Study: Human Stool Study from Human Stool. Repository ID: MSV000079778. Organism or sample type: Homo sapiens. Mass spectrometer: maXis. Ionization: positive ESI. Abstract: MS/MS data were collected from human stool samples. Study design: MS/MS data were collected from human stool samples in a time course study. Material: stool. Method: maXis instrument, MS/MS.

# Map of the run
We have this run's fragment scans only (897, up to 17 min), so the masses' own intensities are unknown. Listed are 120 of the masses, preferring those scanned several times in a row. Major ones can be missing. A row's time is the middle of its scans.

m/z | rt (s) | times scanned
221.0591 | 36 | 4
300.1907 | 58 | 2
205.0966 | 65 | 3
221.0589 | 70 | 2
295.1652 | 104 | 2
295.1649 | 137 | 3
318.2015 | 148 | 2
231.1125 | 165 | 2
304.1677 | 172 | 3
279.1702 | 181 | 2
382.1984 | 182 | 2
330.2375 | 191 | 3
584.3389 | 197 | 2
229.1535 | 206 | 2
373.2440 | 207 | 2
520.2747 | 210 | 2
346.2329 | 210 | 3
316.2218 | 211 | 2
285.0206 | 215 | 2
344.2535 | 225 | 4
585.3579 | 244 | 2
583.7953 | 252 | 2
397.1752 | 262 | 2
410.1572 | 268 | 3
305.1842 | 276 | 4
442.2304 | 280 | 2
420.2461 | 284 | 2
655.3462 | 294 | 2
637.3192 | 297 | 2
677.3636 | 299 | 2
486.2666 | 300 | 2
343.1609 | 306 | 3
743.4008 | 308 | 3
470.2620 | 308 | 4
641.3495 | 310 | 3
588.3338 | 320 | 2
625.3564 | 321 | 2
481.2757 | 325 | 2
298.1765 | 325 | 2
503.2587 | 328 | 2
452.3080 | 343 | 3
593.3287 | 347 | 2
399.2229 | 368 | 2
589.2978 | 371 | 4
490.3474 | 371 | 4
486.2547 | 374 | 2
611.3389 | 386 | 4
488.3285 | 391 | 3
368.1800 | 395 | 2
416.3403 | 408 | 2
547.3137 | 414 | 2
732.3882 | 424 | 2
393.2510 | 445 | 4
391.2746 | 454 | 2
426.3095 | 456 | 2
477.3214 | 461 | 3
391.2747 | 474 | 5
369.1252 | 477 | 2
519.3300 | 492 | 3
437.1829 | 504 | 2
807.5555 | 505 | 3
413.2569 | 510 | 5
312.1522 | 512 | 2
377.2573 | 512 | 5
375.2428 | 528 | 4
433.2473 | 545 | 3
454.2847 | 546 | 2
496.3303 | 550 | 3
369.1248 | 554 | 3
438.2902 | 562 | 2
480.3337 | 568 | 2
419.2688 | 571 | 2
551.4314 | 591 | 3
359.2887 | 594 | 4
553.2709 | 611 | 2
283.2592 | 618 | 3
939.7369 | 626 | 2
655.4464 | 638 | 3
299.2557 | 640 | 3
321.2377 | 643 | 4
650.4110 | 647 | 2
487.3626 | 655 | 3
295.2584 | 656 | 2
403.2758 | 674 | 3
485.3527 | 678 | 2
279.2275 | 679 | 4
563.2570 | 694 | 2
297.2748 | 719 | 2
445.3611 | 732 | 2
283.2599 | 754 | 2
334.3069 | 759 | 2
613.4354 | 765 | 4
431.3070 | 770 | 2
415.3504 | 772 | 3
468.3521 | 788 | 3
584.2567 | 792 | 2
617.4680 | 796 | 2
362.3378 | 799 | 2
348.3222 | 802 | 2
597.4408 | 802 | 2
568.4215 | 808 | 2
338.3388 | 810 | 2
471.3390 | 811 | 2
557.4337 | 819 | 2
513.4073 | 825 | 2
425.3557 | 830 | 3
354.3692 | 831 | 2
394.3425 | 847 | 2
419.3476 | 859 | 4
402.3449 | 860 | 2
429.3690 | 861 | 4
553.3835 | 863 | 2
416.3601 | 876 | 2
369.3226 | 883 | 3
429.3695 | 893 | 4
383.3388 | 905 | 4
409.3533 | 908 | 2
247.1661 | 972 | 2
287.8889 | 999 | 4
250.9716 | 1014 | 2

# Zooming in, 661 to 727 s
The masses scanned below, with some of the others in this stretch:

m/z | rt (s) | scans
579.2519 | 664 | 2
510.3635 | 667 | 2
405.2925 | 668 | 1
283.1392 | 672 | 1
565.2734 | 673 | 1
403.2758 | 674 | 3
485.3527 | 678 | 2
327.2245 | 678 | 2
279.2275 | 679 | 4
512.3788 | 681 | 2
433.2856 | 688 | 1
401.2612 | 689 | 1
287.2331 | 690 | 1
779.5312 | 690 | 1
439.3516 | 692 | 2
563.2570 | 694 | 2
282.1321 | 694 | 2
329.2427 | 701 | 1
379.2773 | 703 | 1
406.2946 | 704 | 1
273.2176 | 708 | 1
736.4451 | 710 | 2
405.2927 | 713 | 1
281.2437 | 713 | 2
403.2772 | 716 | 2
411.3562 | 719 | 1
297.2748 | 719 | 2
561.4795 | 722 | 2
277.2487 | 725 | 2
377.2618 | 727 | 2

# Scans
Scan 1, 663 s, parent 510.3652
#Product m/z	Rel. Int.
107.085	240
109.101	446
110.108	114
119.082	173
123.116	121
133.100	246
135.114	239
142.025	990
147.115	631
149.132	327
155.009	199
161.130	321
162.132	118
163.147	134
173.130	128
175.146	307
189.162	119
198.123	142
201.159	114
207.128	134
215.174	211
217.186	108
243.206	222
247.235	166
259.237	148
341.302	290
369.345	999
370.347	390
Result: Best ion formula, uncertain: C29H53NO4P+. This scan alone may not settle the call.

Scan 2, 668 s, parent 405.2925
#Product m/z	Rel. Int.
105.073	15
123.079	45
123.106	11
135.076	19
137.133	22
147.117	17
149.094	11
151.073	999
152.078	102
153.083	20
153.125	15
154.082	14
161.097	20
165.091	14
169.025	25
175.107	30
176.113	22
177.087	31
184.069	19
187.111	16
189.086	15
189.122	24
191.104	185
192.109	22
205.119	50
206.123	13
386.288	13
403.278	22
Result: Tentative formulas, best first: C20H41N2O6+ 0.25.

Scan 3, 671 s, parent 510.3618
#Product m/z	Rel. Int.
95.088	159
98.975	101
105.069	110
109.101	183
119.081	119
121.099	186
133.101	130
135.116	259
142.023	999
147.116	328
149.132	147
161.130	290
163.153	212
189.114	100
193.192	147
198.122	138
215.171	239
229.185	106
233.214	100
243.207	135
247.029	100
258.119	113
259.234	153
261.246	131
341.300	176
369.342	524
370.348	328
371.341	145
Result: Best ion formula, uncertain: C29H52NO4S+. (p = 0.51).
Peaks:
98.975 H3O4S+
105.069 C8H9+
109.101 C8H13+
133.101 C10H13+
135.116 C10H15+
147.116 C11H15+
149.132 C11H17+

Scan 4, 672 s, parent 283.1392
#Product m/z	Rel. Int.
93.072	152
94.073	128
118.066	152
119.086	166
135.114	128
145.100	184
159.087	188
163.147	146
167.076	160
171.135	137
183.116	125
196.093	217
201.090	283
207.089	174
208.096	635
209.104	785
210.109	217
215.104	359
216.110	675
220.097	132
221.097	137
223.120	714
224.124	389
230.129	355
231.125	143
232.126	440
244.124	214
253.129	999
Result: Tentative formulas, best first: C12H19N4O4+ 0.10. Mass differences fit CH2O to 253.129, C2H4O2 to 223.120.

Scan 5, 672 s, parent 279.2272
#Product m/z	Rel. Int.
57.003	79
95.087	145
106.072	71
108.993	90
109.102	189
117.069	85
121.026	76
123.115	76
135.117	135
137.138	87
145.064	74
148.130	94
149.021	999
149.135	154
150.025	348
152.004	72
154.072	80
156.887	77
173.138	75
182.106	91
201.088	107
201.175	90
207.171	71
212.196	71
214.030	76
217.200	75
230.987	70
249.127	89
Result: Not annotated.

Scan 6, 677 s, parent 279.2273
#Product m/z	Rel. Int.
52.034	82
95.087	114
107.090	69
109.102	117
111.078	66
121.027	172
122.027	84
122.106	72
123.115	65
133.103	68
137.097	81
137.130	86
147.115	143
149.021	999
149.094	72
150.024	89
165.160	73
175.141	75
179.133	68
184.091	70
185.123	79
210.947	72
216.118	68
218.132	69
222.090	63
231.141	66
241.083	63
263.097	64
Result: Not annotated.

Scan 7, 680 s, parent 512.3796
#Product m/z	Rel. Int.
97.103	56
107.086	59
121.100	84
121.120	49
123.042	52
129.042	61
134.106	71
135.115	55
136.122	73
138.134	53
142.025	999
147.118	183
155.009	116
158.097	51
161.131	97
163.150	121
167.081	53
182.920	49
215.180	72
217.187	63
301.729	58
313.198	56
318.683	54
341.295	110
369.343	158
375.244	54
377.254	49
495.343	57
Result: Best ion formula, uncertain: C29H55NO4P+. This scan alone may not settle the call. (p = 0.81).
Peaks:
97.103 C7H13+
107.086 C8H11+
121.100 C9H13+
135.115 C10H15+
147.118 C11H15+
158.097 C11H12N+
161.131 C12H17+
163.150 C12H19+
215.180 C16H23+

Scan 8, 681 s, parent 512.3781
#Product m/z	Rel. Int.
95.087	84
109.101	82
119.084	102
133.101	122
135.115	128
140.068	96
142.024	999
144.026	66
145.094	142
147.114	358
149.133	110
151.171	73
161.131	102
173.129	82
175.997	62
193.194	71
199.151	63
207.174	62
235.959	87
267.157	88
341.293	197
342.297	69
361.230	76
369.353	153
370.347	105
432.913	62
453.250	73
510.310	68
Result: Fragments with one fitting formula: 149.133 C11H17+, 95.087 C7H11+.

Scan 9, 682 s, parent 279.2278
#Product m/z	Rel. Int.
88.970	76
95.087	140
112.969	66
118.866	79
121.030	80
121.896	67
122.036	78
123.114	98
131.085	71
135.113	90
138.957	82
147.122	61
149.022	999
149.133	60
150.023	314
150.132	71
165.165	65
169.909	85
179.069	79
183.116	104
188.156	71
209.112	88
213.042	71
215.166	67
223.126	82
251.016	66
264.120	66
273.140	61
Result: Unassigned.

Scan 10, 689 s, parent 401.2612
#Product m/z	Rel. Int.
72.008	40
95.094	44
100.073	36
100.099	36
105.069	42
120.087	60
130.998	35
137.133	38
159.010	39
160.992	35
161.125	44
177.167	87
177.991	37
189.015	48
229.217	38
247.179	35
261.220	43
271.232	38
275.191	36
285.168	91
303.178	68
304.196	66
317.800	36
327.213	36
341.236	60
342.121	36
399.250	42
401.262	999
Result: Best ion formula, uncertain: C23H38NaO4+. This scan alone may not settle the call.

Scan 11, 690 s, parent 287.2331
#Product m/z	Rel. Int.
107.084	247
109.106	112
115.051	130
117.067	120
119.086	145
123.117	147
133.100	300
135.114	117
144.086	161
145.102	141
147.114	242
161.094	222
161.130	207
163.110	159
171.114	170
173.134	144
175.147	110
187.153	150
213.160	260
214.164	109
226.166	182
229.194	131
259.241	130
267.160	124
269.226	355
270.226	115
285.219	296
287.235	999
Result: The ion is C20H31O+. This scan alone may not settle the call.

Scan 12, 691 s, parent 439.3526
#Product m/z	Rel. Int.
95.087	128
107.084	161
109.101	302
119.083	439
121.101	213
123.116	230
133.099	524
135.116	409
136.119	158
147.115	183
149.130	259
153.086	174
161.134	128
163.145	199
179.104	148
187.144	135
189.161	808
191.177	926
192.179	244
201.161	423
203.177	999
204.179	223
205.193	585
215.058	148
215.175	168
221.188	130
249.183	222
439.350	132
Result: The ion is C30H47O2+. Some main peaks are unassigned, so the spectrum may be mixed.

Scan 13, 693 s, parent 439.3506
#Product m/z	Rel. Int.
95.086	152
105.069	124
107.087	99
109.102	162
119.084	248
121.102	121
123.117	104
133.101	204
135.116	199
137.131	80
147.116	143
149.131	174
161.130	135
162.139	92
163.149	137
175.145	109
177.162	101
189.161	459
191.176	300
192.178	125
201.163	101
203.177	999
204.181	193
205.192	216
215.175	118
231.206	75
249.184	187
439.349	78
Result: Tentative formulas, best first: C25H47N2O4+ 0.25. Fragments with one fitting formula: 163.149 C12H19+, 121.102 C9H13+, 109.102 C8H13+, 107.087 C8H11+.

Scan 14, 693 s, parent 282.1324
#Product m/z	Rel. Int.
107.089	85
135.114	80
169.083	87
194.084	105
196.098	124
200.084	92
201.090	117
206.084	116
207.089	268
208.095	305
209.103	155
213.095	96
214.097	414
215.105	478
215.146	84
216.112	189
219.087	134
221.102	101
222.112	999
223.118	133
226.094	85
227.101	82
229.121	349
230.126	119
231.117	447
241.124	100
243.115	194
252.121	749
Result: Mass differences fit CH2O to 252.121, C2H4O2 to 222.112.

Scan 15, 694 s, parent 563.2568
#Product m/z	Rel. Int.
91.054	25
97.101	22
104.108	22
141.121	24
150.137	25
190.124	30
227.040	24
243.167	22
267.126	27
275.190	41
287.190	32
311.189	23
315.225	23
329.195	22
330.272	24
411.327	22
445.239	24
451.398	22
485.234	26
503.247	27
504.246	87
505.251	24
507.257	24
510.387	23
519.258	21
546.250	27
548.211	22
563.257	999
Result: Fragments with one fitting formula: 104.108 C5H14NO+, 97.101 C7H13+. Often a marker: 104.108 (choline); isomers are possible.

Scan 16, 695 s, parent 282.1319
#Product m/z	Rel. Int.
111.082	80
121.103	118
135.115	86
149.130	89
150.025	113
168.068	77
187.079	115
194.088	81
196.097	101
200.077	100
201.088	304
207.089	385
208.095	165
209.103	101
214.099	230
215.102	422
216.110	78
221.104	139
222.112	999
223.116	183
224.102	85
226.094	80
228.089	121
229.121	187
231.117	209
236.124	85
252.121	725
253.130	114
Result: Mass differences fit CH2O to 252.121, C2H4O2 to 222.112. Fragments with one fitting formula: 121.103 C9H13+.

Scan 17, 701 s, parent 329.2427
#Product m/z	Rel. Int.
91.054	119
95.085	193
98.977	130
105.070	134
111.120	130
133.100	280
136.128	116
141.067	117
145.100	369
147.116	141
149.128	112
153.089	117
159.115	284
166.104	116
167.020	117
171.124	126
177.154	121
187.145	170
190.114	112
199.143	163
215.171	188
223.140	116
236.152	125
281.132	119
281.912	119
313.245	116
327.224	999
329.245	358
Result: Best ion formula, uncertain: C20H34NaO2+. This spectrum alone may not be enough to confirm it. Some main peaks are unassigned, so the spectrum may be mixed.

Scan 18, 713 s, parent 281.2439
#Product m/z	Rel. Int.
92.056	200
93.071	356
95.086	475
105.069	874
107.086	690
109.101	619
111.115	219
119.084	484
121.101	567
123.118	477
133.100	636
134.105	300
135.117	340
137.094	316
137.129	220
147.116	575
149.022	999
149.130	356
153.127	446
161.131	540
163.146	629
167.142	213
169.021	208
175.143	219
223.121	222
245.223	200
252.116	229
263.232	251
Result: The ion is C18H33O2+. This scan alone may not settle the call. (p = 0.93).
Peaks:
93.071 C7H9+
95.086 C7H11+
105.069 C8H9+
107.086 C8H11+
109.101 C8H13+
111.115 C8H15+
119.084 C9H11+
121.101 C9H13+
123.118 C9H15+
133.100 C10H13+
135.117 C10H15+
137.094 C9H13O+
147.116 C11H15+
153.127 C10H17O+
167.142 C11H19O+

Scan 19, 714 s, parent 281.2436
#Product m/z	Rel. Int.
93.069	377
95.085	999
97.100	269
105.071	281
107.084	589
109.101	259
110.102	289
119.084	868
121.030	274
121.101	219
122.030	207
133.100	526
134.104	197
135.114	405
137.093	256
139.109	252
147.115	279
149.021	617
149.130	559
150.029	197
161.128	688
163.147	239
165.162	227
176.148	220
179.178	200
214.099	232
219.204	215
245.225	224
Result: Mass differences fit 2 H2O to 245.225. Fragments with one fitting formula: 97.100 C7H13+.

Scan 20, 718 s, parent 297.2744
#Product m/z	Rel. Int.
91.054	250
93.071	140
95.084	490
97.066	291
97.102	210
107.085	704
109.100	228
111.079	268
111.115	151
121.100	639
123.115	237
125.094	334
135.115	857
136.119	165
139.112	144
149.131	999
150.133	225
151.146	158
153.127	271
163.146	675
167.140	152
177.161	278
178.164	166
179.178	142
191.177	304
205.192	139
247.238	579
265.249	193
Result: Mass differences fit CH4O to 265.249. Fragments with one fitting formula: 111.115 C8H15+, 97.102 C7H13+, 93.071 C7H9+.

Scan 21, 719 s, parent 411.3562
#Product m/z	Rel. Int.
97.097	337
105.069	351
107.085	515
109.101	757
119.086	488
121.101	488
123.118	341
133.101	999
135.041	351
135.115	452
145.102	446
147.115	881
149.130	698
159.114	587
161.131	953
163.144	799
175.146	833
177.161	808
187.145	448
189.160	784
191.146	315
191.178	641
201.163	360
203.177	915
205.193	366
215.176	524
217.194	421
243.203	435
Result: Fragments with one fitting formula: 123.118 C9H15+.

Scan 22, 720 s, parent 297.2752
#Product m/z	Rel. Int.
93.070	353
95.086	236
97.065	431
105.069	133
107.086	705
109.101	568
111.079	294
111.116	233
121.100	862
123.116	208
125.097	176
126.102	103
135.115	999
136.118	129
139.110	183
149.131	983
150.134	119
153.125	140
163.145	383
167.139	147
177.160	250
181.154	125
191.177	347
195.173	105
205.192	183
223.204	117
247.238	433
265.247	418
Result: A weak lead: FA 18:1 methyl ester, C19H36O2, [M+H]+. This scan alone may not settle the call. (p = 0.65).
Peaks:
93.070 C7H9+
95.086 C7H11+
97.065 C6H9O+
105.069 C8H9+
107.086 C8H11+
109.101 C8H13+
111.079 C7H11O+
111.116 C8H15+
121.100 C9H13+
123.116 C9H15+
125.097 C8H13O+
135.115 C10H15+
139.110 C9H15O+
149.131 C11H17+
195.173 C13H23O+
223.204 C15H27O+ loss of C4H10O

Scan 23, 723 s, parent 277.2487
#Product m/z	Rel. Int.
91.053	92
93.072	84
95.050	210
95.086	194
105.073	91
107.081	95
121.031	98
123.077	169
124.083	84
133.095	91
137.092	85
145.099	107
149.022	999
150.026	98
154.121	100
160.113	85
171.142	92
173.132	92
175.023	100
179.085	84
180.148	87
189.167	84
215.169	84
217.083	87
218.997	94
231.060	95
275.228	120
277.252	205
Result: Unassigned.

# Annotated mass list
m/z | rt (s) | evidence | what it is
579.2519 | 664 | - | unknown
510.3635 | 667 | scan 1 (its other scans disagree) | tentatively C29H53NO4P+
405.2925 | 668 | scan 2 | unknown
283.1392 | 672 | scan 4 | unknown
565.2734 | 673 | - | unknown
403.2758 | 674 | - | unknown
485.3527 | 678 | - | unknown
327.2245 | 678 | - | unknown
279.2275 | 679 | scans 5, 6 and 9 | unknown
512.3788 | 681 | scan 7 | tentatively C29H55NO4P+
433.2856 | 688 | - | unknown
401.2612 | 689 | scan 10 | tentatively C23H38NaO4+
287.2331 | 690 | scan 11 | probably C20H31O+
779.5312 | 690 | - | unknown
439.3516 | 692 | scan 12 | probably C30H47O2+ (the spectrum may be mixed)
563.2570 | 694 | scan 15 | unknown
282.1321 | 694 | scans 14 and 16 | unknown
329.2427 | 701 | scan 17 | tentatively C20H34NaO2+ (the spectrum may be mixed)
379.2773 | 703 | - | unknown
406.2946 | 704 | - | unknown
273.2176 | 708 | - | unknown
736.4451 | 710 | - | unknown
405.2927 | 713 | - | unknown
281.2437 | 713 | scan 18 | probably C18H33O2+
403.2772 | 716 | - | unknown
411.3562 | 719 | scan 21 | unknown
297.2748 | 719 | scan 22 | tentatively FA 18:1 methyl ester, C19H36O2 [M+H]+
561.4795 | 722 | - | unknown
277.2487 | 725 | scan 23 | unknown
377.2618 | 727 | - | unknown